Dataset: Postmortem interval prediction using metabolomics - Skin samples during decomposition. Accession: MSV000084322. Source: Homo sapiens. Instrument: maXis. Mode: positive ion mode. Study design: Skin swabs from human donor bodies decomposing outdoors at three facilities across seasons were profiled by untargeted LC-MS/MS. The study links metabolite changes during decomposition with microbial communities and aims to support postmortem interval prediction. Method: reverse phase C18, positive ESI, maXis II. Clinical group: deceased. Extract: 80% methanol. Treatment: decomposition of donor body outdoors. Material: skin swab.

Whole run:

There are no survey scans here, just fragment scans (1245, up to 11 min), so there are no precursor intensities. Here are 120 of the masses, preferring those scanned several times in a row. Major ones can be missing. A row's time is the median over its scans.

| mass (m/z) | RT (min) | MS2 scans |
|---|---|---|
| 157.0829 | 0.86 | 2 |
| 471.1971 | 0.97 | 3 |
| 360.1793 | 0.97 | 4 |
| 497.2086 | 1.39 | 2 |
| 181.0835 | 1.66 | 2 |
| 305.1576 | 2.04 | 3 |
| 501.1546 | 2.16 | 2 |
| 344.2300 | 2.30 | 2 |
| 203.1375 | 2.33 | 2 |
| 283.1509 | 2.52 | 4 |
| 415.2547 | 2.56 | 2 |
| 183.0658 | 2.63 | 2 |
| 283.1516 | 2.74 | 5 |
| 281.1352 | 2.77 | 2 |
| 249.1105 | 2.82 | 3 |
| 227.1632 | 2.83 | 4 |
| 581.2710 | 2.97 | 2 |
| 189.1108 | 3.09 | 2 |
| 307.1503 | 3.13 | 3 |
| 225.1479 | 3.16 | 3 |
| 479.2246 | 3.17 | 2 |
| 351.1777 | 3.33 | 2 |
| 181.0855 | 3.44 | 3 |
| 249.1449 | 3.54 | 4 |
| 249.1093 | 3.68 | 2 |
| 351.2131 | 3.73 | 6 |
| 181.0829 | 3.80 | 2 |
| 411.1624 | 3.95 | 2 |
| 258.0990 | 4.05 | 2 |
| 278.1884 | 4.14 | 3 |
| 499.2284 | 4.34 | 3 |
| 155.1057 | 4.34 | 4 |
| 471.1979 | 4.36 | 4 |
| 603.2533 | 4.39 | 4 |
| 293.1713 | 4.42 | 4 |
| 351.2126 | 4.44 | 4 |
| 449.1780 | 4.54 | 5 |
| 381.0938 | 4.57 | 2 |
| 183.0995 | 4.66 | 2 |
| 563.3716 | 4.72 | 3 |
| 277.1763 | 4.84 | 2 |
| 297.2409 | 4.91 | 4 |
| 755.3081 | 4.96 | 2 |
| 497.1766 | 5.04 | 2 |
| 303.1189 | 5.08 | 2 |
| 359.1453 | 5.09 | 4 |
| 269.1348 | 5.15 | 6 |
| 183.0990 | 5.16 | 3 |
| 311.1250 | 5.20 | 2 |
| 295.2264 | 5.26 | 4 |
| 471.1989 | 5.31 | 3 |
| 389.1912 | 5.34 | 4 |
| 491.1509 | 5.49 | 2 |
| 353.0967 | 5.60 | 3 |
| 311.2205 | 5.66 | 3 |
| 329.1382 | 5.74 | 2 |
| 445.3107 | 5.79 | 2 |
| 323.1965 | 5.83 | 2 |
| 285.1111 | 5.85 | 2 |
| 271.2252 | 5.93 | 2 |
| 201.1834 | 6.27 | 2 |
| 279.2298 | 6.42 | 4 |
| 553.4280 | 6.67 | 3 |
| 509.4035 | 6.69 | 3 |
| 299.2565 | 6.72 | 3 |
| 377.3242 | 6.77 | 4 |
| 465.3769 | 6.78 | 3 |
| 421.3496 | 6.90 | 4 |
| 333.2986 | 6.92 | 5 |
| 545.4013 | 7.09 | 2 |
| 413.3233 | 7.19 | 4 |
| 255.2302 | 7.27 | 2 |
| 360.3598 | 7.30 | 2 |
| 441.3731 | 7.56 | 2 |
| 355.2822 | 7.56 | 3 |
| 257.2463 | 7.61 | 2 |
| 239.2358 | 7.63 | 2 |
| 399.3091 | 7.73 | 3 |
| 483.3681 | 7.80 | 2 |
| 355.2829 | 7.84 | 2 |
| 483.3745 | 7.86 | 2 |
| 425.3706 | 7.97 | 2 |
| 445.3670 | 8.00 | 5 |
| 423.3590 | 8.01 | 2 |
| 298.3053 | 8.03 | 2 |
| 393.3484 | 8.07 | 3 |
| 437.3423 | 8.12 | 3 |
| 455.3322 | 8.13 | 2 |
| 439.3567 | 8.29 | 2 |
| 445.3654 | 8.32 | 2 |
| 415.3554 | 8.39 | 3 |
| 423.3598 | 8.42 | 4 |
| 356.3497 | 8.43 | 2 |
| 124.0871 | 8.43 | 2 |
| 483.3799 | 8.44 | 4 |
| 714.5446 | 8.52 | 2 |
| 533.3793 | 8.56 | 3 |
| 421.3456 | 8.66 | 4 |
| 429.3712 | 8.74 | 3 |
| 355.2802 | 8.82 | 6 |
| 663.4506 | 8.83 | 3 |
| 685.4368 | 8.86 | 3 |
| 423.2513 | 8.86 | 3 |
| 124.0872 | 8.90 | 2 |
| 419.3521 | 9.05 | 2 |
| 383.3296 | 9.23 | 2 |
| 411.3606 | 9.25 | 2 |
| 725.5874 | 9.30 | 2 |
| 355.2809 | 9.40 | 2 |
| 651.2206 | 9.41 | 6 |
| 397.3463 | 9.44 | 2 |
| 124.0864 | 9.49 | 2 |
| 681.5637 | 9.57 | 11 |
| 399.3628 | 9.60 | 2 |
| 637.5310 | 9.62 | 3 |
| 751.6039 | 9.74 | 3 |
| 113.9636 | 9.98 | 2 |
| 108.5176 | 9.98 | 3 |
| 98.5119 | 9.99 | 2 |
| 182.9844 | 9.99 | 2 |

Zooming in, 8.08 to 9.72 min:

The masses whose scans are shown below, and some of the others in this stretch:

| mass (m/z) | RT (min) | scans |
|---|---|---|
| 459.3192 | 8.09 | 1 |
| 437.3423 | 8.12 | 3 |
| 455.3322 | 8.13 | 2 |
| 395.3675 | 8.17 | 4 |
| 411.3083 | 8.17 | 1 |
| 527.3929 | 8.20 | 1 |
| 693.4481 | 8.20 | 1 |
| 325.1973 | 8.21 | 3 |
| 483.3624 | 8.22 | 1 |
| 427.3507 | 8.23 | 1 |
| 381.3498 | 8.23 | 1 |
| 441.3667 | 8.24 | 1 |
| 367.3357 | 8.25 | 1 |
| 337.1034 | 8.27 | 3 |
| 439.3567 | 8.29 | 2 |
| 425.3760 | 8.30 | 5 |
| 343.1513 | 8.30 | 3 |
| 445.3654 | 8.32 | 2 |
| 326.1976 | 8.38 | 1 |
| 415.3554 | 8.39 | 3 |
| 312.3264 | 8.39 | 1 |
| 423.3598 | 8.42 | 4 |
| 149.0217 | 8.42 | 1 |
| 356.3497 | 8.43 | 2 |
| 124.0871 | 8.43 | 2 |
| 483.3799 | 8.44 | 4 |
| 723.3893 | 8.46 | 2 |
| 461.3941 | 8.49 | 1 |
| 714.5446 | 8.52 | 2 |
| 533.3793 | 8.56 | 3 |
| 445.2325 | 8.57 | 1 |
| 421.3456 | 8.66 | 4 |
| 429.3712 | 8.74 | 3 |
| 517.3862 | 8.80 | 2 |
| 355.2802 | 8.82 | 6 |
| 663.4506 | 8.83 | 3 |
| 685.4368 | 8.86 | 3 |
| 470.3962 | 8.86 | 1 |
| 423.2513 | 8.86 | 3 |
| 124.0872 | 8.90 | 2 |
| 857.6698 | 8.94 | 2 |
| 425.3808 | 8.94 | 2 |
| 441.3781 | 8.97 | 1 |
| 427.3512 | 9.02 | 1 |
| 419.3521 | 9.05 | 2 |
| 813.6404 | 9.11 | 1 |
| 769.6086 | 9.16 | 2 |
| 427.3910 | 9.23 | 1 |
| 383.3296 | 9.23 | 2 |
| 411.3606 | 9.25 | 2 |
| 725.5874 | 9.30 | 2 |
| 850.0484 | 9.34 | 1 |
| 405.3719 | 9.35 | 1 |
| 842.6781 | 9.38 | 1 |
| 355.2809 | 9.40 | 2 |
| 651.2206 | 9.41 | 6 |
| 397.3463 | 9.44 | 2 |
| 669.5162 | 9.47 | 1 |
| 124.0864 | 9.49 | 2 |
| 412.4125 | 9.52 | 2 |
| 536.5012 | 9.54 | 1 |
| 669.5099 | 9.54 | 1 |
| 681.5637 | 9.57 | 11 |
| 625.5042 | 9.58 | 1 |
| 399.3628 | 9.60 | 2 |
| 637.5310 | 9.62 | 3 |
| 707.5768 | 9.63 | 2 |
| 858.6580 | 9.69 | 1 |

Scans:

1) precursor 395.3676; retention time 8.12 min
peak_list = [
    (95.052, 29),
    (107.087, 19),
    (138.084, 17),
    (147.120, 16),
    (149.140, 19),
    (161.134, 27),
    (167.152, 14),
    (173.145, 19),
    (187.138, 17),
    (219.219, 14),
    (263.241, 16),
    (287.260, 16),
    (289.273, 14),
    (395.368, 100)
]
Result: Fragments with one fitting formula: 149.140 C5H17N4O+, 107.087 C8H11+. No formula scored well. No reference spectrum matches.

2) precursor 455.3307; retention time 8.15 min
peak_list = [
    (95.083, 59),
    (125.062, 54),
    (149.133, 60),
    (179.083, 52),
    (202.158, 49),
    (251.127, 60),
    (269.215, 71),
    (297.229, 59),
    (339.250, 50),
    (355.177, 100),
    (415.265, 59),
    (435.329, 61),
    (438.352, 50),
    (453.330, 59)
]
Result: Precursor loses HF to 435.329. Fragments with one fitting formula: 149.133 C11H17+. No formula scored well. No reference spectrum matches.

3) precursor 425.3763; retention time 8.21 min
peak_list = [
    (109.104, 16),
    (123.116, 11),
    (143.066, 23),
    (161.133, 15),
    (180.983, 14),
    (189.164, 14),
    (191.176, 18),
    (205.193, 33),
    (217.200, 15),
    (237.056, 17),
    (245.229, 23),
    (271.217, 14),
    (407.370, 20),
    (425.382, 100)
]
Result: Best ion formula, uncertain: C30H49O+.

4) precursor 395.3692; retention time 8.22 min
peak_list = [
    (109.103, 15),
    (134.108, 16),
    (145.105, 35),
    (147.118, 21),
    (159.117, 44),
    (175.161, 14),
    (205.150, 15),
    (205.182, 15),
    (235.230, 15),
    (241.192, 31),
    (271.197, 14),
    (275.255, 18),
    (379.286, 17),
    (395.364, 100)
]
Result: Best ion formula, uncertain: C29H47+. This scan alone may not settle the call. Much of the strong signal is not assigned to this ion.

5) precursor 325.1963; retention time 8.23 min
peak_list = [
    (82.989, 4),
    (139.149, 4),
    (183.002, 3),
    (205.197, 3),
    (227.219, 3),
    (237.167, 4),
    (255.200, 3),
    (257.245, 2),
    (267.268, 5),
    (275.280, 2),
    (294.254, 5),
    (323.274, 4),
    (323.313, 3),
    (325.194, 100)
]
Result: Precursor loses H3PO4 to 227.219. Fragments with one fitting formula: 139.149 C10H19+. No formula scored well. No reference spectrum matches.

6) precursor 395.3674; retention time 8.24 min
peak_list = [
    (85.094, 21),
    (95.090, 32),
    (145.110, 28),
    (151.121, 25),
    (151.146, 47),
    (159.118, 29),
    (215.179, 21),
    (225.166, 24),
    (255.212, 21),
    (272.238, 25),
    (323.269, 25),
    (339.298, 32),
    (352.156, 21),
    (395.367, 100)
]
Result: Best ion formula, uncertain: C29H47+. This scan alone may not settle the call. Much of the strong signal is not assigned to this ion.

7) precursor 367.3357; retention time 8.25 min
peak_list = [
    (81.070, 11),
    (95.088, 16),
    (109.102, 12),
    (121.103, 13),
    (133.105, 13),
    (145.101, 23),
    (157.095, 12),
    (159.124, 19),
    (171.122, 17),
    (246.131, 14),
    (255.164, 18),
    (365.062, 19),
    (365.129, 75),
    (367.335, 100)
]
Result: Fragments with one fitting formula: 121.103 C9H13+, 109.102 C8H13+, 81.070 C6H9+. No formula scored well. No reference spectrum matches.

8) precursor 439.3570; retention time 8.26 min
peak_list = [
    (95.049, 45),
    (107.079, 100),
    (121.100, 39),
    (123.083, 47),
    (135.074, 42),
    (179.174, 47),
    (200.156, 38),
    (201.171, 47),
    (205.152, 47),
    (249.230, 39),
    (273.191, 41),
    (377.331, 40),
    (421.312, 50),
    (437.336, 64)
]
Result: Best ion formula, uncertain: C30H47O2+. This scan alone may not settle the call. Much of the strong signal is not assigned to this ion.

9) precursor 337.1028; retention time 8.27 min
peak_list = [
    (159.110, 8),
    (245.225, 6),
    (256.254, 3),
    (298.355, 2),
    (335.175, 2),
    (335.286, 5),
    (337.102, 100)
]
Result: Best ion formula, uncertain: C18H18NaO5+. This ion alone may not settle the call.

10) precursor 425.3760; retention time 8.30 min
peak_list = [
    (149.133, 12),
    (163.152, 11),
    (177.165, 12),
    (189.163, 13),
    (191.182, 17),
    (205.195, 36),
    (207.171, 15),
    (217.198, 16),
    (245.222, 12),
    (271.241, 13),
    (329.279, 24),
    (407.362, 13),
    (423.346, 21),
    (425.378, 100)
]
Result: Ion formula C30H49O+; adduct and structure open.

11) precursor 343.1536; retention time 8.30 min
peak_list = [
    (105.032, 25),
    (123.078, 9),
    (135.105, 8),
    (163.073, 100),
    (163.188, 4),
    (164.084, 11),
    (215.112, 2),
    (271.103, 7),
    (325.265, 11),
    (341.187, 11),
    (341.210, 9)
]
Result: Ion formula C20H23O5+; adduct and structure open. This scan alone may not settle the call. Much of the strong signal is not assigned to this ion.

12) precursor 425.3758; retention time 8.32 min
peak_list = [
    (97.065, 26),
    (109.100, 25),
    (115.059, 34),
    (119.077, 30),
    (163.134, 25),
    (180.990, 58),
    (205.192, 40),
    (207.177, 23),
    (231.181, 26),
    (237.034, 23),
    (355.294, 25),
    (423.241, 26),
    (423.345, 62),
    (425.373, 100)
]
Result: Best ion formula, uncertain: C30H49O+. This scan alone may not settle the call. Much of the strong signal is not assigned to this ion.

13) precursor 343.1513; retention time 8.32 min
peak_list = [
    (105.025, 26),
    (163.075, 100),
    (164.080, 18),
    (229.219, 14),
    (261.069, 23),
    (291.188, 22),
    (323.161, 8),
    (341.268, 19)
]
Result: [M+H]+ of C20H22O5; best candidate, uncertain: Di(propylene glycol) dibenzoate, CC(COCC(C)OC(=O)c1ccccc1)OC(=O)c1ccccc1. Much of the strong signal is not assigned to this ion.

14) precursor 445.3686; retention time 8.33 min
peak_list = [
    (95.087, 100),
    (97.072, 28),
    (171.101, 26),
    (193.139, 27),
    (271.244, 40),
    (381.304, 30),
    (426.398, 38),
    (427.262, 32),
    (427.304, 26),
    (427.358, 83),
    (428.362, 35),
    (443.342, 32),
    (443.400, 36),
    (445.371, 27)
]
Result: Best ion formula, uncertain: C29H49O3+. This scan alone may not settle the call.

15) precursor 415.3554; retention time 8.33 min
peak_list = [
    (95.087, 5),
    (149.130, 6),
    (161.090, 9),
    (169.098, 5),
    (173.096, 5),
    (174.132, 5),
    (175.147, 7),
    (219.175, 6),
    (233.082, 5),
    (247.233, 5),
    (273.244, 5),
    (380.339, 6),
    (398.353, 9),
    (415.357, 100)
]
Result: Best ion formula, uncertain: C28H47O2+. This scan alone may not settle the call.

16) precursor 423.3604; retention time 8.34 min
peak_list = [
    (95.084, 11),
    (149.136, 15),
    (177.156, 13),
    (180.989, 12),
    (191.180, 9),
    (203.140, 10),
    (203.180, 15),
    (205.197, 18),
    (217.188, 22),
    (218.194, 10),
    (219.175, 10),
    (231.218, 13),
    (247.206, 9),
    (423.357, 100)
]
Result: Best ion formula, uncertain: C30H47O+. This scan alone may not settle the call.

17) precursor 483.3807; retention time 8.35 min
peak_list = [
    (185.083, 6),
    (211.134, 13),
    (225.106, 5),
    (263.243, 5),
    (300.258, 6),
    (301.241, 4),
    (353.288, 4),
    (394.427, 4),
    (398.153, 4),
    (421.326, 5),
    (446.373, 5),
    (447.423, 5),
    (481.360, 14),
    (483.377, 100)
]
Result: Best ion formula, uncertain: C30H52NaO3+. This ion alone may not settle the call.

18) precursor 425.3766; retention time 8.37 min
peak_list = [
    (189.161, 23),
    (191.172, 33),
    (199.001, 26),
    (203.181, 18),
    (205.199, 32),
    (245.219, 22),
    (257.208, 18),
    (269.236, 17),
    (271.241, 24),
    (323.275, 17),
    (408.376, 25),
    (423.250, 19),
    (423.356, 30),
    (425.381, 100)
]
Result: Ion formula C30H49O+; adduct and structure open. This scan alone may not settle the call. Much of the strong signal is not assigned to this ion.

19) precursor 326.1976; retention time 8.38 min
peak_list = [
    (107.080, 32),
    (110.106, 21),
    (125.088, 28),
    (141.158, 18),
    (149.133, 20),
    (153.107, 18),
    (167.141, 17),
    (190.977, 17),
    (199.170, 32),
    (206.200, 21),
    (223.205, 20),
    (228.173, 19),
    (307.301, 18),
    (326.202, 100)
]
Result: Fragments with one fitting formula: 149.133 C11H17+, 107.080 C3H11N2O2+. No formula scored well. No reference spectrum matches.

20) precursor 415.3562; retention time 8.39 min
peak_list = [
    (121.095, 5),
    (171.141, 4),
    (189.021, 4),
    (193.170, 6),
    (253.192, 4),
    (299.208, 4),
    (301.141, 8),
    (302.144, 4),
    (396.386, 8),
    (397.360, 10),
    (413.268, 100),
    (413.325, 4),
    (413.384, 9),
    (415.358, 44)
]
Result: Best ion formula, uncertain: C28H47O2+. This scan alone may not settle the call. Much of the strong signal is not assigned to this ion.

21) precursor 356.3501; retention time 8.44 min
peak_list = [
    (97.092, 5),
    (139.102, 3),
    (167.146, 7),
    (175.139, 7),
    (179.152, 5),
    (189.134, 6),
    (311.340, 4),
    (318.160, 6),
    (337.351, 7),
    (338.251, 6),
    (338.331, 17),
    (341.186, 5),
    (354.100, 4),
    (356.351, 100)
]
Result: Best ion formula, uncertain: C22H46NO2+. This scan alone may not settle the call.

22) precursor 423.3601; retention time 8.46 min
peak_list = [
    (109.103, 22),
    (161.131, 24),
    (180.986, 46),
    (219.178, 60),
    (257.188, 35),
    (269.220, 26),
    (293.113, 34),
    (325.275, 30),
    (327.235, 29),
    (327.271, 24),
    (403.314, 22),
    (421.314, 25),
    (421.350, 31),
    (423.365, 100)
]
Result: Best ion formula, uncertain: C30H47O+. This scan alone may not settle the call. Much of the strong signal is not assigned to this ion.

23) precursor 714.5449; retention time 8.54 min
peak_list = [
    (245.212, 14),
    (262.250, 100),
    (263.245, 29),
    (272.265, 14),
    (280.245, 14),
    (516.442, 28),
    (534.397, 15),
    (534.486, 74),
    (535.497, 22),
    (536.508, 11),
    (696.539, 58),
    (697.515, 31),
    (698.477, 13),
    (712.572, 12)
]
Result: Probably HexCer 34:2;O3, C40H75NO9, as [M+H]+. Confidence 0.75.
Peaks:
- 696.539 C40H74NO8+ loss of H2O
- 536.508 C34H66NO3+ loss of C6H10O6
- 534.486 C34H64NO3+ loss of C6H12O6
- 534.397 C28H56NO8+ loss of C12H20O
- 262.250 C18H32N+
- 245.212 C14H29O3+

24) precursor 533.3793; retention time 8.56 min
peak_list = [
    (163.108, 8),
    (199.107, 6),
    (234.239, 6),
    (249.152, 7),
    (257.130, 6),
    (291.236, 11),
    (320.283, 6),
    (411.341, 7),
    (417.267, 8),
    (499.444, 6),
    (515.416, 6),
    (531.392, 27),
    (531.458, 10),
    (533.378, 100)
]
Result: Best ion formula, uncertain: C30H54NaO6+. This ion alone may not settle the call.

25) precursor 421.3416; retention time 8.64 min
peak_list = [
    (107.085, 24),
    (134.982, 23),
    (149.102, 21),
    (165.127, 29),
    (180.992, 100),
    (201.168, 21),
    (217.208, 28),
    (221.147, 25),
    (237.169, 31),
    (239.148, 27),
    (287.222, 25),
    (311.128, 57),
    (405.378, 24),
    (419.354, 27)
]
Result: Best ion formula, uncertain: C30H45O+. This scan alone may not settle the call. Much of the strong signal is not assigned to this ion.

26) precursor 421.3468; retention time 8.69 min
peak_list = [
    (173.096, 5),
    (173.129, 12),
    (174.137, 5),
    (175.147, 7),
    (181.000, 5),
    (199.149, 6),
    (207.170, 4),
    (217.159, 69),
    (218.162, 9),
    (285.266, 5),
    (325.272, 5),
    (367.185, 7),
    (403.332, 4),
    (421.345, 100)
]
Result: Ion formula C30H45O+; adduct and structure open. This scan alone may not settle the call. Confidence 0.93.
Peaks:
- 421.345 C30H45O+ precursor
- 403.332 C30H43+ loss of H2O
- 217.159 C15H21O+
- 199.149 C15H19+
- 175.147 C13H19+
- 173.096 C12H13O+

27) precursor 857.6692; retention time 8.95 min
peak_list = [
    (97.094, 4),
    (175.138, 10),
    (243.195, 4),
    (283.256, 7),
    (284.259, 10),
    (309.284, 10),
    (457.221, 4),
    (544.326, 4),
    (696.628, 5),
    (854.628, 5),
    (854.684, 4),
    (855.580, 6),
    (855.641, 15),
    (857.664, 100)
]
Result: Best ion formula, uncertain: C44H93N2O13+. This ion alone may not settle the call.

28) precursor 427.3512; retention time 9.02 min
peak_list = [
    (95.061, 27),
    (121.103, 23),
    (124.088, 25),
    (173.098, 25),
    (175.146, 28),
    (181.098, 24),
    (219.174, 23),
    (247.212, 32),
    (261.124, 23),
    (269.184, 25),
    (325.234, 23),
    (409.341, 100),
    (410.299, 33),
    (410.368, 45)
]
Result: Best ion formula, uncertain: C29H47O2+. This scan alone may not settle the call. Much of the strong signal is not assigned to this ion.

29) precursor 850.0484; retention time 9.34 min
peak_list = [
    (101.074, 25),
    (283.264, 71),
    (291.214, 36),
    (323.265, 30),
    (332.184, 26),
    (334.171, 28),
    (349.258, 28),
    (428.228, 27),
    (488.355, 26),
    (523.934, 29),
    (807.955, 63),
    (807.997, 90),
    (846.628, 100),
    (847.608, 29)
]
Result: No formula scored well. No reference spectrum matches.

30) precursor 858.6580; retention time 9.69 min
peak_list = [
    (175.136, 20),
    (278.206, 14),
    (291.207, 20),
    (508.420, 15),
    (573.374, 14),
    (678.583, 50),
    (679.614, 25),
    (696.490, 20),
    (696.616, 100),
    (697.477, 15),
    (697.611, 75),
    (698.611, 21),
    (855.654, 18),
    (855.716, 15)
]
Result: Best ion formula, uncertain: C46H93NNaO11+. This ion alone may not settle the call. Confidence 0.57.
Peaks:
- 508.420 C27H58NO7+
- 278.206 C15H29NNaO2+

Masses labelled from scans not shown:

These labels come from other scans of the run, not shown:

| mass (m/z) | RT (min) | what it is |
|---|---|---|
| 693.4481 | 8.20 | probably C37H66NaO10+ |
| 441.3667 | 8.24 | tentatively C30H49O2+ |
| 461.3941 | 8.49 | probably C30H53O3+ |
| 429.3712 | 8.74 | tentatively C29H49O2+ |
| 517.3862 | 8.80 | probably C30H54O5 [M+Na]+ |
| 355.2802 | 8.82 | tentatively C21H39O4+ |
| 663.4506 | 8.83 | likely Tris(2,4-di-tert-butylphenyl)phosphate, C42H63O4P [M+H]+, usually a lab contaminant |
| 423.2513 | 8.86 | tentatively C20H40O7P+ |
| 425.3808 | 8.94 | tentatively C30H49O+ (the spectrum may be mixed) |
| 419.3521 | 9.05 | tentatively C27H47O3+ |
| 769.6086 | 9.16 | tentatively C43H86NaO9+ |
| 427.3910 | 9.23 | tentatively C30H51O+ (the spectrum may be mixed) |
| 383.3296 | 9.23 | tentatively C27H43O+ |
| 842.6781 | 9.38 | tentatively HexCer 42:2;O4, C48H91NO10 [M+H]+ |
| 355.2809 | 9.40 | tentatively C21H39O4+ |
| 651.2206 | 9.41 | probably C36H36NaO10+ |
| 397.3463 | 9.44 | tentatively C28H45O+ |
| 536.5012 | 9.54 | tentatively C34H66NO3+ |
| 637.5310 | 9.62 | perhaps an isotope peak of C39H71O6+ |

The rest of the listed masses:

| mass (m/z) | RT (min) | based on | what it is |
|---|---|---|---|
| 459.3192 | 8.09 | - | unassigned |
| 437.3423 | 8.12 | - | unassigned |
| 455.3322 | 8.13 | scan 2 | unassigned |
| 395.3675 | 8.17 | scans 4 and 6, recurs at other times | tentatively C29H47+ (the spectrum may be mixed) (perhaps background, or a peak's tail) |
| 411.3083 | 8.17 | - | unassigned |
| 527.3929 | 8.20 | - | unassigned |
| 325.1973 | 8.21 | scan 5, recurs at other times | unassigned (perhaps background, or a peak's tail) |
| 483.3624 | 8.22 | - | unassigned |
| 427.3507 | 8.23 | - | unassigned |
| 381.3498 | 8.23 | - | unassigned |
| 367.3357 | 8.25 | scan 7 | unassigned |
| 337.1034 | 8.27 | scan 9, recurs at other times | tentatively C18H18NaO5+ (perhaps background, or a peak's tail) |
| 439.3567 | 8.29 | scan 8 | tentatively C30H47O2+ (the spectrum may be mixed) |
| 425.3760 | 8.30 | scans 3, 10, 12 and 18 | tentatively C30H49O+ |
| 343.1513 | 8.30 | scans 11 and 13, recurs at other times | tentatively Di(propylene glycol) dibenzoate, C20H22O5 [M+H]+ (the spectrum may be mixed), usually a lab contaminant (perhaps background, or a peak's tail) |
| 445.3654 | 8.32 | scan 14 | tentatively C29H49O3+ |
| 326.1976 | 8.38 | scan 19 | unassigned |
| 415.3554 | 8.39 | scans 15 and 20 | tentatively C28H47O2+ |
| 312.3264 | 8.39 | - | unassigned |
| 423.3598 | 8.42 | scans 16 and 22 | tentatively C30H47O+ |
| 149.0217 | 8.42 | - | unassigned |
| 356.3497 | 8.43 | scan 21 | tentatively C22H46NO2+ |
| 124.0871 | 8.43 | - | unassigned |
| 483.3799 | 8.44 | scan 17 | tentatively C30H52NaO3+ |
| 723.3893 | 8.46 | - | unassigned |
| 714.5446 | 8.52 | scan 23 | likely HexCer 34:2;O3, C40H75NO9 [M+H]+ |
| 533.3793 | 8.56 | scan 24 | tentatively C30H54NaO6+ |
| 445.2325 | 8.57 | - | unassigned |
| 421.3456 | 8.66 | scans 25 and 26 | tentatively C30H45O+ (the spectrum may be mixed) |
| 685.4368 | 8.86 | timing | probably [M+Na]+ of the molecule that gives 663.4506 (likely Tris(2,4-di-tert-butylphenyl)phosphate), usually a lab contaminant |
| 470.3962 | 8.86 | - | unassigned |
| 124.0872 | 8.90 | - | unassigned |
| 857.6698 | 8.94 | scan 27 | tentatively C44H93N2O13+ |
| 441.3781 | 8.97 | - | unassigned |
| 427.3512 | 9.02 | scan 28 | tentatively C29H47O2+ (the spectrum may be mixed) |
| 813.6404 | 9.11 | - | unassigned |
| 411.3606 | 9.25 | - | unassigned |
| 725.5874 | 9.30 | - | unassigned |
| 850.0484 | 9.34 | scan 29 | unassigned |
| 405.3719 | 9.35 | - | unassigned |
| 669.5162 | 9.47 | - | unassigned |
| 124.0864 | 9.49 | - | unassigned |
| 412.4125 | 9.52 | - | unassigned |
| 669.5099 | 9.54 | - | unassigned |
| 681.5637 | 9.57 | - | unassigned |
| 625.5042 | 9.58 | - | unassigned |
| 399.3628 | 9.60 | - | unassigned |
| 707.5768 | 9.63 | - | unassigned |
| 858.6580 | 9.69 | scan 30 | tentatively C46H93NNaO11+ |

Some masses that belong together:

- At 8.83 min, 2 masses probably come from one molecule, likely Tris(2,4-di-tert-butylphenyl)phosphate (C42H63O4P), usually a lab contaminant: 663.4506 [M+H]+ and 685.4368 [M+Na]+.